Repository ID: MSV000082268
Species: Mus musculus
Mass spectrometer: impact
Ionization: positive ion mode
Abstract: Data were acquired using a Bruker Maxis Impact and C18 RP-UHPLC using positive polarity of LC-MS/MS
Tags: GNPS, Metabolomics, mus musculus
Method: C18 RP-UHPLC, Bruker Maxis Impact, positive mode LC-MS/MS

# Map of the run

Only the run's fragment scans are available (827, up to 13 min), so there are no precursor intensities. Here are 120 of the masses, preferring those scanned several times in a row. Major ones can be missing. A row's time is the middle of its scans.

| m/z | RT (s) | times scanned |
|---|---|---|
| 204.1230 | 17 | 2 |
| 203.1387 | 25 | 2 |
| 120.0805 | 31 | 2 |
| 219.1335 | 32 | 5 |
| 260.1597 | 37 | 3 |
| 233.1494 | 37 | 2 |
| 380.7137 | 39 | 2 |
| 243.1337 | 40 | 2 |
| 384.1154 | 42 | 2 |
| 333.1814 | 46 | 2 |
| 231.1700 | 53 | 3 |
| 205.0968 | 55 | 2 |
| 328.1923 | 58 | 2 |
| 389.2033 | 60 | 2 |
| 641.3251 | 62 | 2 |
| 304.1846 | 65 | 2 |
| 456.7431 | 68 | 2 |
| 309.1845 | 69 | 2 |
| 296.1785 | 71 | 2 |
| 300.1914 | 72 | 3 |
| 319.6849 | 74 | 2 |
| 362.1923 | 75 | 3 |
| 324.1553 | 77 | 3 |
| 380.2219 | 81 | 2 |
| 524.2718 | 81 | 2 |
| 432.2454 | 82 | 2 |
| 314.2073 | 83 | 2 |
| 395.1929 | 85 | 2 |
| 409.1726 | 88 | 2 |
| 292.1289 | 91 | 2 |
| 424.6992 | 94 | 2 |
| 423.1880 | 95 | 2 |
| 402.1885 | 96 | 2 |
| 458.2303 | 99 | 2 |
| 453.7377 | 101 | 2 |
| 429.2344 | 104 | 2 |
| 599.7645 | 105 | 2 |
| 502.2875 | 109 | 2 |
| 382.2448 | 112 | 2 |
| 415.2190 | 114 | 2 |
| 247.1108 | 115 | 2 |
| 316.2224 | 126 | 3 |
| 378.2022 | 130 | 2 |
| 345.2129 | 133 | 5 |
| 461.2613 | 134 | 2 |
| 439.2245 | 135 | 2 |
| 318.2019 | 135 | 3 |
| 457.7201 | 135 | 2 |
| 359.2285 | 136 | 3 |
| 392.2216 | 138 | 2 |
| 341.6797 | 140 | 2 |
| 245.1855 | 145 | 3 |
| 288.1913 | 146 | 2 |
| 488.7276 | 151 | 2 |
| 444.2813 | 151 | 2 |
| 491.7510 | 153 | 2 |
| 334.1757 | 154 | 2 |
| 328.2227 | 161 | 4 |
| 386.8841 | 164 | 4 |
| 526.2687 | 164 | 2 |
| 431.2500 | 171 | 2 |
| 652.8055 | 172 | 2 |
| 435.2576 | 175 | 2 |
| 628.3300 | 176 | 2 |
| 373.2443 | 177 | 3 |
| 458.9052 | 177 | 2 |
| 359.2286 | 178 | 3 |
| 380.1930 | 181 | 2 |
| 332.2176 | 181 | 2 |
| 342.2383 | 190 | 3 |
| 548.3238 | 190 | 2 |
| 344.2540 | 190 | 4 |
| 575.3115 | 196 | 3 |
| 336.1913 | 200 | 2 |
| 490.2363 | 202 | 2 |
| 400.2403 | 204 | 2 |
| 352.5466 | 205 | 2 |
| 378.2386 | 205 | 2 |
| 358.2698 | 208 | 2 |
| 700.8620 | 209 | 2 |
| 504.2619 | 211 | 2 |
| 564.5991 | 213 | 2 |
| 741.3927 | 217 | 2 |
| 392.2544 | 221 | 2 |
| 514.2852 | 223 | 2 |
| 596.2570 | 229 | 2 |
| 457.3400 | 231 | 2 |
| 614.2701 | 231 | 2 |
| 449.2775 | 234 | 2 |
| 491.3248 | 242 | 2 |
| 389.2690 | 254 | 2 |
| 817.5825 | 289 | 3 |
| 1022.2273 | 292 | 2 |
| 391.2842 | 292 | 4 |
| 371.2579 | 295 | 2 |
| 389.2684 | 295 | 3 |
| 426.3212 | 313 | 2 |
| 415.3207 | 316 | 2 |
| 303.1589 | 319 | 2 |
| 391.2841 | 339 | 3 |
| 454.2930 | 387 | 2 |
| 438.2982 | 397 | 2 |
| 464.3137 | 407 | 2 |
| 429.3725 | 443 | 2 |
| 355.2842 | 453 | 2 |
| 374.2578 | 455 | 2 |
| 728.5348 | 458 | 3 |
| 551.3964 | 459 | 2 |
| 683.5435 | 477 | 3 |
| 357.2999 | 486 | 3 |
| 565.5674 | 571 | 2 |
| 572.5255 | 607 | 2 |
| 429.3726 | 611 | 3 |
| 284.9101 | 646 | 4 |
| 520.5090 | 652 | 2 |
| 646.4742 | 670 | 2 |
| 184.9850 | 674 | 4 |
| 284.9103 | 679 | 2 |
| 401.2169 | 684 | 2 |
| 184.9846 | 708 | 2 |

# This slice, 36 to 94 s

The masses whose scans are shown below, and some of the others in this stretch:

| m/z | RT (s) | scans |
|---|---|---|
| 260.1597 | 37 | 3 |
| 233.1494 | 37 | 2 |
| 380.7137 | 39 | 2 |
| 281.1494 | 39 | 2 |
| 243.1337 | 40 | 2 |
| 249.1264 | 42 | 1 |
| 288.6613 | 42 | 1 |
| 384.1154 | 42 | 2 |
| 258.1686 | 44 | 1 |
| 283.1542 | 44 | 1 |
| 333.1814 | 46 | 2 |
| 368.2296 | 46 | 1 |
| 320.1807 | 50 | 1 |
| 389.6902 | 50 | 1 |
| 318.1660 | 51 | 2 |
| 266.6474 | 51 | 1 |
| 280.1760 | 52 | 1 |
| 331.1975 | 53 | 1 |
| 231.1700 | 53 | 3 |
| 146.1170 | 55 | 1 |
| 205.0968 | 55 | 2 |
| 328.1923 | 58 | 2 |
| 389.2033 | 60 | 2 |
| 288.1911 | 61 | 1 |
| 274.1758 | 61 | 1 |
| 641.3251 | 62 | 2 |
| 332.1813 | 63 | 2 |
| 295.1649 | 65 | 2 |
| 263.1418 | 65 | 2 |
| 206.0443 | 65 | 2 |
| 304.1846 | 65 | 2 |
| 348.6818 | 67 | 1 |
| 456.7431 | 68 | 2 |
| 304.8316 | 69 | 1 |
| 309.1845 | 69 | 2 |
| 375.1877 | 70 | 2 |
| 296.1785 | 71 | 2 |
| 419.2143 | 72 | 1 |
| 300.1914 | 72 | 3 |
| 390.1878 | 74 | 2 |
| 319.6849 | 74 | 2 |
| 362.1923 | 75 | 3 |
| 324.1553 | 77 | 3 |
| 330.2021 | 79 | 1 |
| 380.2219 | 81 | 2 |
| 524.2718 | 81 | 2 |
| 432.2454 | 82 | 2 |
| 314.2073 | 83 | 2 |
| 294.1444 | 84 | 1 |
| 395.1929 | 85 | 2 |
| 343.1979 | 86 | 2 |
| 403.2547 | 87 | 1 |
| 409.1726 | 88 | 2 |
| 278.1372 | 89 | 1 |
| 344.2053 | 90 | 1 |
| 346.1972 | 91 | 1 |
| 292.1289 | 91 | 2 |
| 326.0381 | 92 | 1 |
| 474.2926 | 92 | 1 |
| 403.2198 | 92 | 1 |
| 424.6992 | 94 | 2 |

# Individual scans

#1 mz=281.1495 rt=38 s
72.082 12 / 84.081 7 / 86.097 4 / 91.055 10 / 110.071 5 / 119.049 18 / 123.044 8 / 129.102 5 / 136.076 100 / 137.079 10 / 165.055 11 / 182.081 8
C14H21N2O4+; most likely C14H20N2O4 as [M+H]+. No structure assigned. (p = 0.97). Likely class: Carboxylic acids and derivatives.
Assigned peaks:
84.081 C5H10N+ (C9H11NO4 lost)
91.055 C7H7+ (C7H14N2O4 lost)
119.049 C8H7O+ (C6H14N2O3 lost)
123.044 C7H7O2+ (C7H14N2O2 lost)
136.076 C8H10NO+ (C6H11NO3 lost)
165.055 C9H9O3+ (C5H12N2O lost)
182.081 C9H12NO3+ (C5H9NO lost)

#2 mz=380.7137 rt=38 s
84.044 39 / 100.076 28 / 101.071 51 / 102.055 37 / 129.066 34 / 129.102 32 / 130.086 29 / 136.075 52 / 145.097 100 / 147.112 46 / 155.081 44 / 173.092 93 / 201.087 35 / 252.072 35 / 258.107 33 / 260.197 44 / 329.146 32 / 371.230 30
By mass alone: 173.092 C7H13N2O3+, 147.112 C6H15N2O2+, 145.097 C6H13N2O2+, 129.066 C5H9N2O2+, 102.055 C4H8NO2+, 101.071 C4H9N2O+, 100.076 C5H10NO+, 84.044 C4H6NO+. Possible markers: 84.044 (glutamate or glutamine fragment).

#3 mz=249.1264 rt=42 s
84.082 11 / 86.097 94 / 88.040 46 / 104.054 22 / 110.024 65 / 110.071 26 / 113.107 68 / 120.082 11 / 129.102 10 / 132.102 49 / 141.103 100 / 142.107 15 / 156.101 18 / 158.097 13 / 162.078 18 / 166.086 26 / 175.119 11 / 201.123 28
Tentative composition C10H21N2O3S+. (p = 0.60). Likely class: Carboxylic acids and derivatives.
Assigned peaks:
88.040 C3H6NO2+ (C7H15NOS lost)
110.024 C5H4NO2+
113.107 C6H13N2+ (C4H8O3S lost)
132.102 C6H14NO2+ (C4H7NOS lost)
141.103 C7H13N2O+ (C3H8O2S lost)
156.101 C8H14NO2+ (C2H7NOS lost)
166.086 C9H12NO2+
201.123 C9H17N2O3+ (CH4S lost)

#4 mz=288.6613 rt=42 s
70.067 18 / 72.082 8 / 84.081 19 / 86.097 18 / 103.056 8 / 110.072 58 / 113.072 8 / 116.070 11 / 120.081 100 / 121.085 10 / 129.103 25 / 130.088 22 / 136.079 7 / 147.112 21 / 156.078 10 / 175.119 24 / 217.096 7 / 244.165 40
No confident match or formula.

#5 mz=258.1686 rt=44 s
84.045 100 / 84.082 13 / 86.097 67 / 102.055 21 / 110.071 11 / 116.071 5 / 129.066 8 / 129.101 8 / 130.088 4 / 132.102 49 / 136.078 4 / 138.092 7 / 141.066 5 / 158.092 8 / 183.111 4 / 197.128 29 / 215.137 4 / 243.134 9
Tentative composition C13H24NO4+. The call may need more than this one scan. (p = 0.68).
Chance of each structure for C13H23NO4 [M+H]+:
0.26 4-oxo-4-(2,2,6,6-tetramethylpiperidin-4-yl)oxybutanoic acid, CC1(C)CC(OC(=O)CCC(=O)O)CC(C)(C)N1
0.74 not listed
Assigned peaks:
84.082 C5H10N+ (C8H14O4 lost)
86.097 C5H12N+ (C8H12O4 lost)
102.055 C4H8NO2+ (C9H16O2 lost)
116.071 C5H10NO2+ (C8H14O2 lost)
132.102 C6H14NO2+ (C7H10O2 lost)

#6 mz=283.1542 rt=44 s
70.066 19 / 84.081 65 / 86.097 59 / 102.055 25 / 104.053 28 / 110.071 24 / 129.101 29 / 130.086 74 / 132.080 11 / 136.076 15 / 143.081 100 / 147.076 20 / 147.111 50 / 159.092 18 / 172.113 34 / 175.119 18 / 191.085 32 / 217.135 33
By mass alone: 159.092 C10H11N2+, 147.076 C5H11N2O3+, 136.076 C8H10NO+, 132.080 C9H10N+, 130.086 C6H12NO2+, 110.071 C5H8N3+, 102.055 C4H8NO2+, 86.097 C5H12N+, 84.081 C5H10N+. Possible markers: 159.092 (tryptophan immonium), 136.076 (tyrosine immonium), 110.071 (histidine immonium).

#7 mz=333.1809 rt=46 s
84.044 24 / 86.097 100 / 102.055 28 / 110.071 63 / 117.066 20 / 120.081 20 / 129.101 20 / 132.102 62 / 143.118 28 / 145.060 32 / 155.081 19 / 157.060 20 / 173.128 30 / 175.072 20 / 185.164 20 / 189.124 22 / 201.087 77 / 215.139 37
By mass alone: 173.128 C8H17N2O2+, 157.060 C6H9N2O3+, 143.118 C7H15N2O+, 132.102 C6H14NO2+, 117.066 C4H9N2O2+, 110.071 C5H8N3+, 102.055 C4H8NO2+, 84.044 C4H6NO+. Possible markers: 110.071 (histidine immonium), 84.044 (glutamate or glutamine fragment).

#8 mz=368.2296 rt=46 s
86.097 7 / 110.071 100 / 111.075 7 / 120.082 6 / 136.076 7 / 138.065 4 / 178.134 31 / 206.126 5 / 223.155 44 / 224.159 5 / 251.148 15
[M+H]+ of C17H29N5O4; a weak lead is CC(C)CC(NC(=O)C(N)Cc1cnc[nH]1)C(=O)NC(C(=O)O)C(C)C or something close to it. (p = 0.51).
Assigned peaks:
110.071 C5H8N3+
136.076 C8H10NO+
178.134 C10H16N3+ (C7H14N2O4 lost)
223.155 C11H19N4O+ (C6H11NO3 lost)

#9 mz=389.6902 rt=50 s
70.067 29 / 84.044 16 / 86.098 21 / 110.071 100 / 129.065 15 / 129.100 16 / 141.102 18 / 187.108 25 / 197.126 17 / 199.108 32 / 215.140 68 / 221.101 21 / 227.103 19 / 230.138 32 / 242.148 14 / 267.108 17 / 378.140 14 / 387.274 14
By mass alone: 129.065 C5H9N2O2+, 84.044 C4H6NO+. Possible markers: 84.044 (glutamate or glutamine fragment).

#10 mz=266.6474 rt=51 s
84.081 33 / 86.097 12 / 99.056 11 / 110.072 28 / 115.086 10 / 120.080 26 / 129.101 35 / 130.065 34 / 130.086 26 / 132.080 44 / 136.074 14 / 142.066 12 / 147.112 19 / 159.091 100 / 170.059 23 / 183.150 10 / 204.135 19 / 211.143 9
No confident match or formula.

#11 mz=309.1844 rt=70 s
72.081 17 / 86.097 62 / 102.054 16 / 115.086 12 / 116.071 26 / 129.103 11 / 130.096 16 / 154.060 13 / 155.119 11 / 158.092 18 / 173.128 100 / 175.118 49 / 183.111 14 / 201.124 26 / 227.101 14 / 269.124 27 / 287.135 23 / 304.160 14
By mass alone: 173.128 C8H17N2O2+, 116.071 C5H10NO2+, 115.086 C5H11N2O+, 102.054 C4H8NO2+, 72.081 C4H10N+.

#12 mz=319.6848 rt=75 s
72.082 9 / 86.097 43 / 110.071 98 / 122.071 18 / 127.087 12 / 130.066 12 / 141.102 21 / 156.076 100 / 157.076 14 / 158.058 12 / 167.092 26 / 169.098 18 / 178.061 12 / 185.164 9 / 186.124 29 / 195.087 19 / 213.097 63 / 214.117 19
By mass alone: 86.097 C5H12N+. Possible markers: 86.097 (leucine or isoleucine immonium).

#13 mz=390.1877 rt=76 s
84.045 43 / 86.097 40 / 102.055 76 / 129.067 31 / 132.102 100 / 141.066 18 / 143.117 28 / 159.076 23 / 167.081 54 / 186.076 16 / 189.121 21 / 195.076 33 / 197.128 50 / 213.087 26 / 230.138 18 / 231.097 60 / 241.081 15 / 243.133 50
[M+H]+ of C16H27N3O8; a weak lead is Glu-Glu-Ile, CCC(C)C(NC(=O)C(CCC(=O)O)NC(=O)C(N)CCC(=O)O)C(=O)O or something close to it. (p = 0.51).
Assigned peaks:
84.045 C4H6NO+
102.055 C4H8NO2+
132.102 C6H14NO2+
141.066 C6H9N2O2+
143.117 C7H15N2O+
159.076 C6H11N2O3+
167.081 C8H11N2O2+
186.076 C8H12NO4+
195.076 C9H11N2O3+ (C7H17NO5 lost)
197.128 C10H17N2O2+ (C6H11NO6 lost)
213.087 C9H13N2O4+ (C7H15NO4 lost)
230.138 C11H20NO4+ (C5H8N2O4 lost)
231.097 C9H15N2O5+ (C7H13NO3 lost)
241.081 C10H13N2O5+ (C6H15NO3 lost)
243.133 C11H19N2O4+ (C5H9NO4 lost)

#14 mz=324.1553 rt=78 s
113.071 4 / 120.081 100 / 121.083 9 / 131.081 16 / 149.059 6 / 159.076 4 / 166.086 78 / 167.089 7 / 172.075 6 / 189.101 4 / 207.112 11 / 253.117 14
[M+H]+ of C15H21N3O5; probably Ala-Ser-Phe, CC(N)C(=O)NC(CO)C(=O)NC(Cc1ccccc1)C(=O)O or a near isomer. (p = 0.77). Likely class: Polypeptides.
Assigned peaks:
113.071 C5H9N2O+
131.081 C5H11N2O2+ (C10H11NO3 lost)
149.059 C9H9O2+ (C6H13N3O3 lost)
159.076 C6H11N2O3+ (C9H11NO2 lost)
166.086 C9H12NO2+ (C6H10N2O3 lost)
172.075 C11H10NO+ (C4H12N2O4 lost)
189.101 C11H13N2O+ (C4H9NO4 lost)
207.112 C11H15N2O2+ (C4H7NO3 lost)
253.117 C12H17N2O4+ (C3H5NO lost)

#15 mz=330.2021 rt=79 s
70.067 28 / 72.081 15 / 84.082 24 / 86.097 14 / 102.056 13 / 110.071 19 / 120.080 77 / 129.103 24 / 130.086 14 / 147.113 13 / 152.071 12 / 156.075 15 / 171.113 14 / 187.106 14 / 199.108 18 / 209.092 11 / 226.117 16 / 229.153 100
C15H28N3O5+; most likely C15H27N3O5 as [M+H]+. No structure assigned. (p = 0.91).
Assigned peaks:
72.081 C4H10N+
86.097 C5H12N+
110.071 C5H8N3+
130.086 C6H12NO2+
147.113 C6H15N2O2+ (C9H13NO3 lost)
152.071 C8H10NO2+ (C7H18N2O3 lost)
171.113 C8H15N2O2+ (C7H13NO3 lost)
187.106 C8H15N2O3+ (C7H13NO2 lost)
199.108 C9H15N2O3+ (C6H13NO2 lost)
229.153 C11H21N2O3+ (C4H7NO2 lost)

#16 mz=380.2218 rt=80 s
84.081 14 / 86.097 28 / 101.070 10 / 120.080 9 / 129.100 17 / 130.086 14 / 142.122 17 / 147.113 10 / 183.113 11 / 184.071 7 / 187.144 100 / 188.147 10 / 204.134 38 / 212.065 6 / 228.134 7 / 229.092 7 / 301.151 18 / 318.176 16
By mass alone: 130.086 C6H12NO2+, 101.070 C4H9N2O+.

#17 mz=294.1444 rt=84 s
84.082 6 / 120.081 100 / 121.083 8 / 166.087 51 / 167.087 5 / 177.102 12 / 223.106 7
[M+H]+ of C14H19N3O4; probably Ala-Gly-Phe, CC(N)C(=O)NCC(=O)NC(Cc1ccccc1)C(=O)O or a near isomer. (p = 0.74). Likely class: Polypeptides.
Assigned peaks:
166.087 C9H12NO2+ (C5H8N2O2 lost)
177.102 C10H13N2O+ (C4H7NO3 lost)

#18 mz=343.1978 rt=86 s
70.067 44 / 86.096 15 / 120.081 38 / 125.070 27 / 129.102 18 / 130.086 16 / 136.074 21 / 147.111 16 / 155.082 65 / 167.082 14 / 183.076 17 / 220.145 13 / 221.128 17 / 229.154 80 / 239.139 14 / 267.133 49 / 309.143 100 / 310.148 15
C15H27N4O5+; most likely C15H26N4O5 as [M+H]+. No structure assigned. (p = 0.97).
Assigned peaks:
86.096 C5H12N+
125.070 C6H9N2O+
130.086 C6H12NO2+
136.074 C6H8N4+•
155.082 C7H11N2O2+ (C8H16N2O3 lost)
167.082 C8H11N2O2+ (C7H16N2O3 lost)
183.076 C8H11N2O3+ (C7H16N2O2 lost)
220.145 C12H18N3O+ (C3H9NO4 lost)
221.128 C12H17N2O2+ (C3H10N2O3 lost)
229.154 C11H21N2O3+ (C4H6N2O2 lost)
239.139 C12H19N2O3+ (C3H8N2O2 lost)
267.133 C13H19N2O4+ (C2H8N2O lost)

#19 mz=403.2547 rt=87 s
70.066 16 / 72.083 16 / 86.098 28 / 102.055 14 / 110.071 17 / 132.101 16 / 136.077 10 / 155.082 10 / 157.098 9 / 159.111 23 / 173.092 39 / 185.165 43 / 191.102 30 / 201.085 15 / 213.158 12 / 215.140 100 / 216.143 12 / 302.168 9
C18H35N4O6+; most likely C18H34N4O6 as [M+H]+. No structure assigned. (p = 0.92). Likely class: Polypeptides. A better scan would help confirm this.
Assigned peaks:
70.066 C4H8N+
102.055 C4H8NO2+
110.071 C5H8N3+
132.101 C6H14NO2+
173.092 C7H13N2O3+
185.165 C10H21N2O+
191.102 C7H15N2O4+
215.140 C10H19N2O3+ (C8H16N2O3 lost)

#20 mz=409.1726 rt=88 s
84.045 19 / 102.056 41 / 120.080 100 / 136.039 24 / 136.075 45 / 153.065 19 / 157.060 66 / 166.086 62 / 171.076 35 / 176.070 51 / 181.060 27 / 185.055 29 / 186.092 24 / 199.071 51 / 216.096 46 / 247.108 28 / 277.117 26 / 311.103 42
[M+H]+ of C18H24N4O7; probably Asn-Glu-Phe, NC(=O)CC(N)C(=O)NC(CCC(=O)O)C(=O)NC(Cc1ccccc1)C(=O)O or a near isomer. (p = 0.70).
Assigned peaks:
84.045 C4H6NO+
136.039 C7H6NO2+
136.075 C8H10NO+
153.065 C7H9N2O2+
157.060 C6H9N2O3+
166.086 C9H12NO2+
171.076 C7H11N2O3+
176.070 C10H10NO2+
181.060 C8H9N2O3+
185.055 C7H9N2O4+
199.071 C8H11N2O4+
277.117 C14H17N2O4+ (C4H8N2O3 lost)
311.103 C17H15N2O4+

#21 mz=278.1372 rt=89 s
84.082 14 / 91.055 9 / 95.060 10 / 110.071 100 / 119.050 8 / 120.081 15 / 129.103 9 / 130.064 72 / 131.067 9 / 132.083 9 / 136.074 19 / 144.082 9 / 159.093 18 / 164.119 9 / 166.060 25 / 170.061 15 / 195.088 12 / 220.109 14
By mass alone: 110.071 C5H8N3+, 95.060 C5H7N2+, 91.055 C7H7+. Possible markers: 110.071 (histidine immonium).

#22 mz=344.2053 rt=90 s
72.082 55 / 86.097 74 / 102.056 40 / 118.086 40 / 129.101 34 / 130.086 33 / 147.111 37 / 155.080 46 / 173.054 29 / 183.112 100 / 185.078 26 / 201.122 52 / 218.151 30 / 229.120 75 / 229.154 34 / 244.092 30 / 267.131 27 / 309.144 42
By mass alone: 130.086 C6H12NO2+, 118.086 C5H12NO2+, 86.097 C5H12N+. Possible markers: 86.097 (leucine or isoleucine immonium).

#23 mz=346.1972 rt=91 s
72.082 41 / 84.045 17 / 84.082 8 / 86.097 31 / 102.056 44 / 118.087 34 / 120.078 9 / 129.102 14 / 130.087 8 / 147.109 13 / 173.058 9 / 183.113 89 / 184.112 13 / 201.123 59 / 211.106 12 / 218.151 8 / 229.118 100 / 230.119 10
[M+H]+ of C15H27N3O6; a weak lead is Glu-Val-Val, CC(C)C(NC(=O)C(NC(=O)C(N)CCC(=O)O)C(C)C)C(=O)O or something close to it. (p = 0.51).
Chance of each structure for C15H27N3O6 [M+H]+:
0.37 Glu-Val-Val, CC(C)C(NC(=O)C(NC(=O)C(N)CCC(=O)O)C(C)C)C(=O)O
0.63 not listed
Assigned peaks:
84.045 C4H6NO+
86.097 C5H12N+
118.087 C5H12NO2+
183.113 C9H15N2O2+ (C6H13NO4 lost)
184.112 C13H14N+
201.123 C9H17N2O3+ (C6H11NO3 lost)
229.118 C10H17N2O4+ (C5H11NO2 lost)

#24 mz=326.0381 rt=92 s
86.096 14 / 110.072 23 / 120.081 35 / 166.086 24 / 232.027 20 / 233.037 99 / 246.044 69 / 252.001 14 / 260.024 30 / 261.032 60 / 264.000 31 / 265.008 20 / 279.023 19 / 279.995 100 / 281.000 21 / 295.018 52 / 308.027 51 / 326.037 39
Likely Urothion, CSc1c(C(O)CO)sc2nc3nc(N)[nH]c(=O)c3nc12 (C11H11N5O3S2, [M+H]+). (p = 0.76).
Chance of each structure for C11H11N5O3S2 [M+H]+:
0.76 Urothion, CSc1c(C(O)CO)sc2nc3nc(N)[nH]c(=O)c3nc12
0.24 not listed
Assigned peaks:
110.072 C5H8N3+
166.086 C9H12NO2+ (C2N4OS2 lost)
232.027 C9H6N5OS+ (C2H6O2S lost)
246.044 C10H8N5OS+ (CH4O2S lost)
252.001 C8H6N5OS2+ (C3H6O2 lost)
260.024 C10H6N5O2S+
261.032 C10H7N5O2S+•
264.000 C9H6N5OS2+ (C2H6O2 lost)
265.008 C9H7N5OS2+•
279.023 C10H9N5OS2+•
279.995 C9H6N5O2S2+ (C2H6O lost)
295.018 C10H9N5O2S2+•
308.027 C11H10N5O2S2+ (H2O lost)
326.037 C11H12N5O3S2+ precursor

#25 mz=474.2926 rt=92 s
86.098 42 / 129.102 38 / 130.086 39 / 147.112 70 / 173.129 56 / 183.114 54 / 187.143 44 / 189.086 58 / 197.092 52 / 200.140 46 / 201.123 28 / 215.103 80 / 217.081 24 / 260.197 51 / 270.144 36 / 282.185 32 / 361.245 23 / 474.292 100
C21H40N5O7+; most likely C21H39N5O7 as [M+H]+. No structure assigned. (p = 0.91).
Chance of each structure for C21H39N5O7 [M+H]+:
0.13 CC(=O)NC(C)C(=O)NC(C(=O)NC(CC(C)C)C(=O)NC(CCCCN)C(=O)O)C(C)O (in silico)
0.87 not listed
Assigned peaks:
130.086 C6H12NO2+
147.112 C6H15N2O2+
173.129 C8H17N2O2+
187.143 C9H19N2O2+
189.086 C7H13N2O4+
197.092 C9H13N2O3+
200.140 C9H18N3O2+
201.123 C9H17N2O3+
217.081 C8H13N2O5+
260.197 C12H26N3O3+
270.144 C12H20N3O4+
282.185 C19H24NO+
474.292 C21H40N5O7+ precursor

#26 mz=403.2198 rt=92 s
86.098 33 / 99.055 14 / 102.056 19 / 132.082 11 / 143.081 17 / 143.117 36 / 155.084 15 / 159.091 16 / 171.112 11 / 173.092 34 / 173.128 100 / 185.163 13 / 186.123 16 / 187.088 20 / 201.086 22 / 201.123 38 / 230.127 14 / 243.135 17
C17H31N4O7+; most likely C17H30N4O7 as [M+H]+. No structure assigned. (p = 0.90). Likely class: Polypeptides. A better scan would help confirm this.
Assigned peaks:
99.055 C4H7N2O+
143.081 C6H11N2O2+
143.117 C7H15N2O+
159.091 C10H11N2+
171.112 C8H15N2O2+
173.092 C7H13N2O3+
173.128 C8H17N2O2+
186.123 C8H16N3O2+
201.086 C8H13N2O4+
201.123 C9H17N2O3+
243.135 C14H17N3O+•

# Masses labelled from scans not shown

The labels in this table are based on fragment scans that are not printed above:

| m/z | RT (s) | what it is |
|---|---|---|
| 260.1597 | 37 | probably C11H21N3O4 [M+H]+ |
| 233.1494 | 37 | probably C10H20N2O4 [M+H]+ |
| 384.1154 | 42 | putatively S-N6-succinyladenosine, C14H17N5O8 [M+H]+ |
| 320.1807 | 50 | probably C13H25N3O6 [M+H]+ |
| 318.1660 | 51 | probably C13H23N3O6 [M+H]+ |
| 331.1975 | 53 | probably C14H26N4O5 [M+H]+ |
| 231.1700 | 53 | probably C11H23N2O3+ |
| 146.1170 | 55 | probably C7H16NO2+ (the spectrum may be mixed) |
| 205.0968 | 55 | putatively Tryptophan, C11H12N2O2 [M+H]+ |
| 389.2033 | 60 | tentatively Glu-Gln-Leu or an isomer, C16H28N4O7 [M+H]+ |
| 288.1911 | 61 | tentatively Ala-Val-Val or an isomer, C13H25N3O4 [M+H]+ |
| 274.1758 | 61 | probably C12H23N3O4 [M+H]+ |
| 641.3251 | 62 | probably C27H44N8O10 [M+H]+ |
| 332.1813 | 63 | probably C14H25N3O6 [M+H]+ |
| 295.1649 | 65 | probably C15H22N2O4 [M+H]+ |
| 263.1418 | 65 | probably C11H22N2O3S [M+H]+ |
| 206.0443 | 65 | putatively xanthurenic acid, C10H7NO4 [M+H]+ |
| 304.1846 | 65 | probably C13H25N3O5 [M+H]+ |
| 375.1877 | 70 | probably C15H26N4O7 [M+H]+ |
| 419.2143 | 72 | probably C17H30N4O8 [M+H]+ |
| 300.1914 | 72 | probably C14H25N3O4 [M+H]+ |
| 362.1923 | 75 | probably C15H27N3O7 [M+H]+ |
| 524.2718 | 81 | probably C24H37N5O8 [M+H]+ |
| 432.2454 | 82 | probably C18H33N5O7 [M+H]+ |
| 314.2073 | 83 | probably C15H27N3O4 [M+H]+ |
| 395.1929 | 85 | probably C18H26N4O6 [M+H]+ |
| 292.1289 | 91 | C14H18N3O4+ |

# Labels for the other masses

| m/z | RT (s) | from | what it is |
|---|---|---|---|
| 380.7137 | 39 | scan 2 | unassigned |
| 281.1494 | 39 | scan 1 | probably C14H20N2O4 [M+H]+ |
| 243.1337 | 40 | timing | probably [M+H-NH3]+ of the molecule that gives 260.1597 (C11H21N3O4) |
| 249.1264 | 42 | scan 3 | tentatively C10H21N2O3S+ |
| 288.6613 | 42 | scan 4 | unassigned |
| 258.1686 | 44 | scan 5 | tentatively C13H24NO4+ |
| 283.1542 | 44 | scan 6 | unassigned |
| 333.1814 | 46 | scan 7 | unassigned |
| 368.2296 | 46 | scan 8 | tentatively CC(C)CC(NC(=O)C(N)Cc1cnc[nH]1)C(=O)NC(C(=O)O)C(C)C or an isomer, C17H29N5O4 [M+H]+ |
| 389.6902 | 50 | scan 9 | unassigned |
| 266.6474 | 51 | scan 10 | unassigned |
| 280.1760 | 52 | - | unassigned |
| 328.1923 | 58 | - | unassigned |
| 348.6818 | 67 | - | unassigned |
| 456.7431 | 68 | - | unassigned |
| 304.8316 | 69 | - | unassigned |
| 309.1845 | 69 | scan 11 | unassigned |
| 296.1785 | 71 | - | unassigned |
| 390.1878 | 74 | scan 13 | tentatively Glu-Glu-Ile or an isomer, C16H27N3O8 [M+H]+ |
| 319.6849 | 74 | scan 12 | unassigned |
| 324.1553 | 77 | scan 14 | likely Ala-Ser-Phe or an isomer, C15H21N3O5 [M+H]+ |
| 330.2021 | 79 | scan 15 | probably C15H27N3O5 [M+H]+ |
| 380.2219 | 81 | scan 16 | unassigned |
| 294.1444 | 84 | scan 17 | likely Ala-Gly-Phe or an isomer, C14H19N3O4 [M+H]+ |
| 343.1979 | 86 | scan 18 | probably C15H26N4O5 [M+H]+ |
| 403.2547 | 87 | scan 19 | probably C18H34N4O6 [M+H]+ |
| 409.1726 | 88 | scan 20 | likely Asn-Glu-Phe or an isomer, C18H24N4O7 [M+H]+ |
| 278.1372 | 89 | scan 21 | unassigned |
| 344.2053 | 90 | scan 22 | unassigned |
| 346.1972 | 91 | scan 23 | tentatively Glu-Val-Val or an isomer, C15H27N3O6 [M+H]+ |
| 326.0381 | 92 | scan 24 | likely Urothion, C11H11N5O3S2 [M+H]+ |
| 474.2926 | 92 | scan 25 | probably C21H39N5O7 [M+H]+ |
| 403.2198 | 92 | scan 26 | probably C17H30N4O7 [M+H]+ |
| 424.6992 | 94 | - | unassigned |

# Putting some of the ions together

- At 37 s, 2 masses probably come from one molecule, C11H21N3O4: 260.1597 [M+H]+ and 243.1337 [M+H-NH3]+.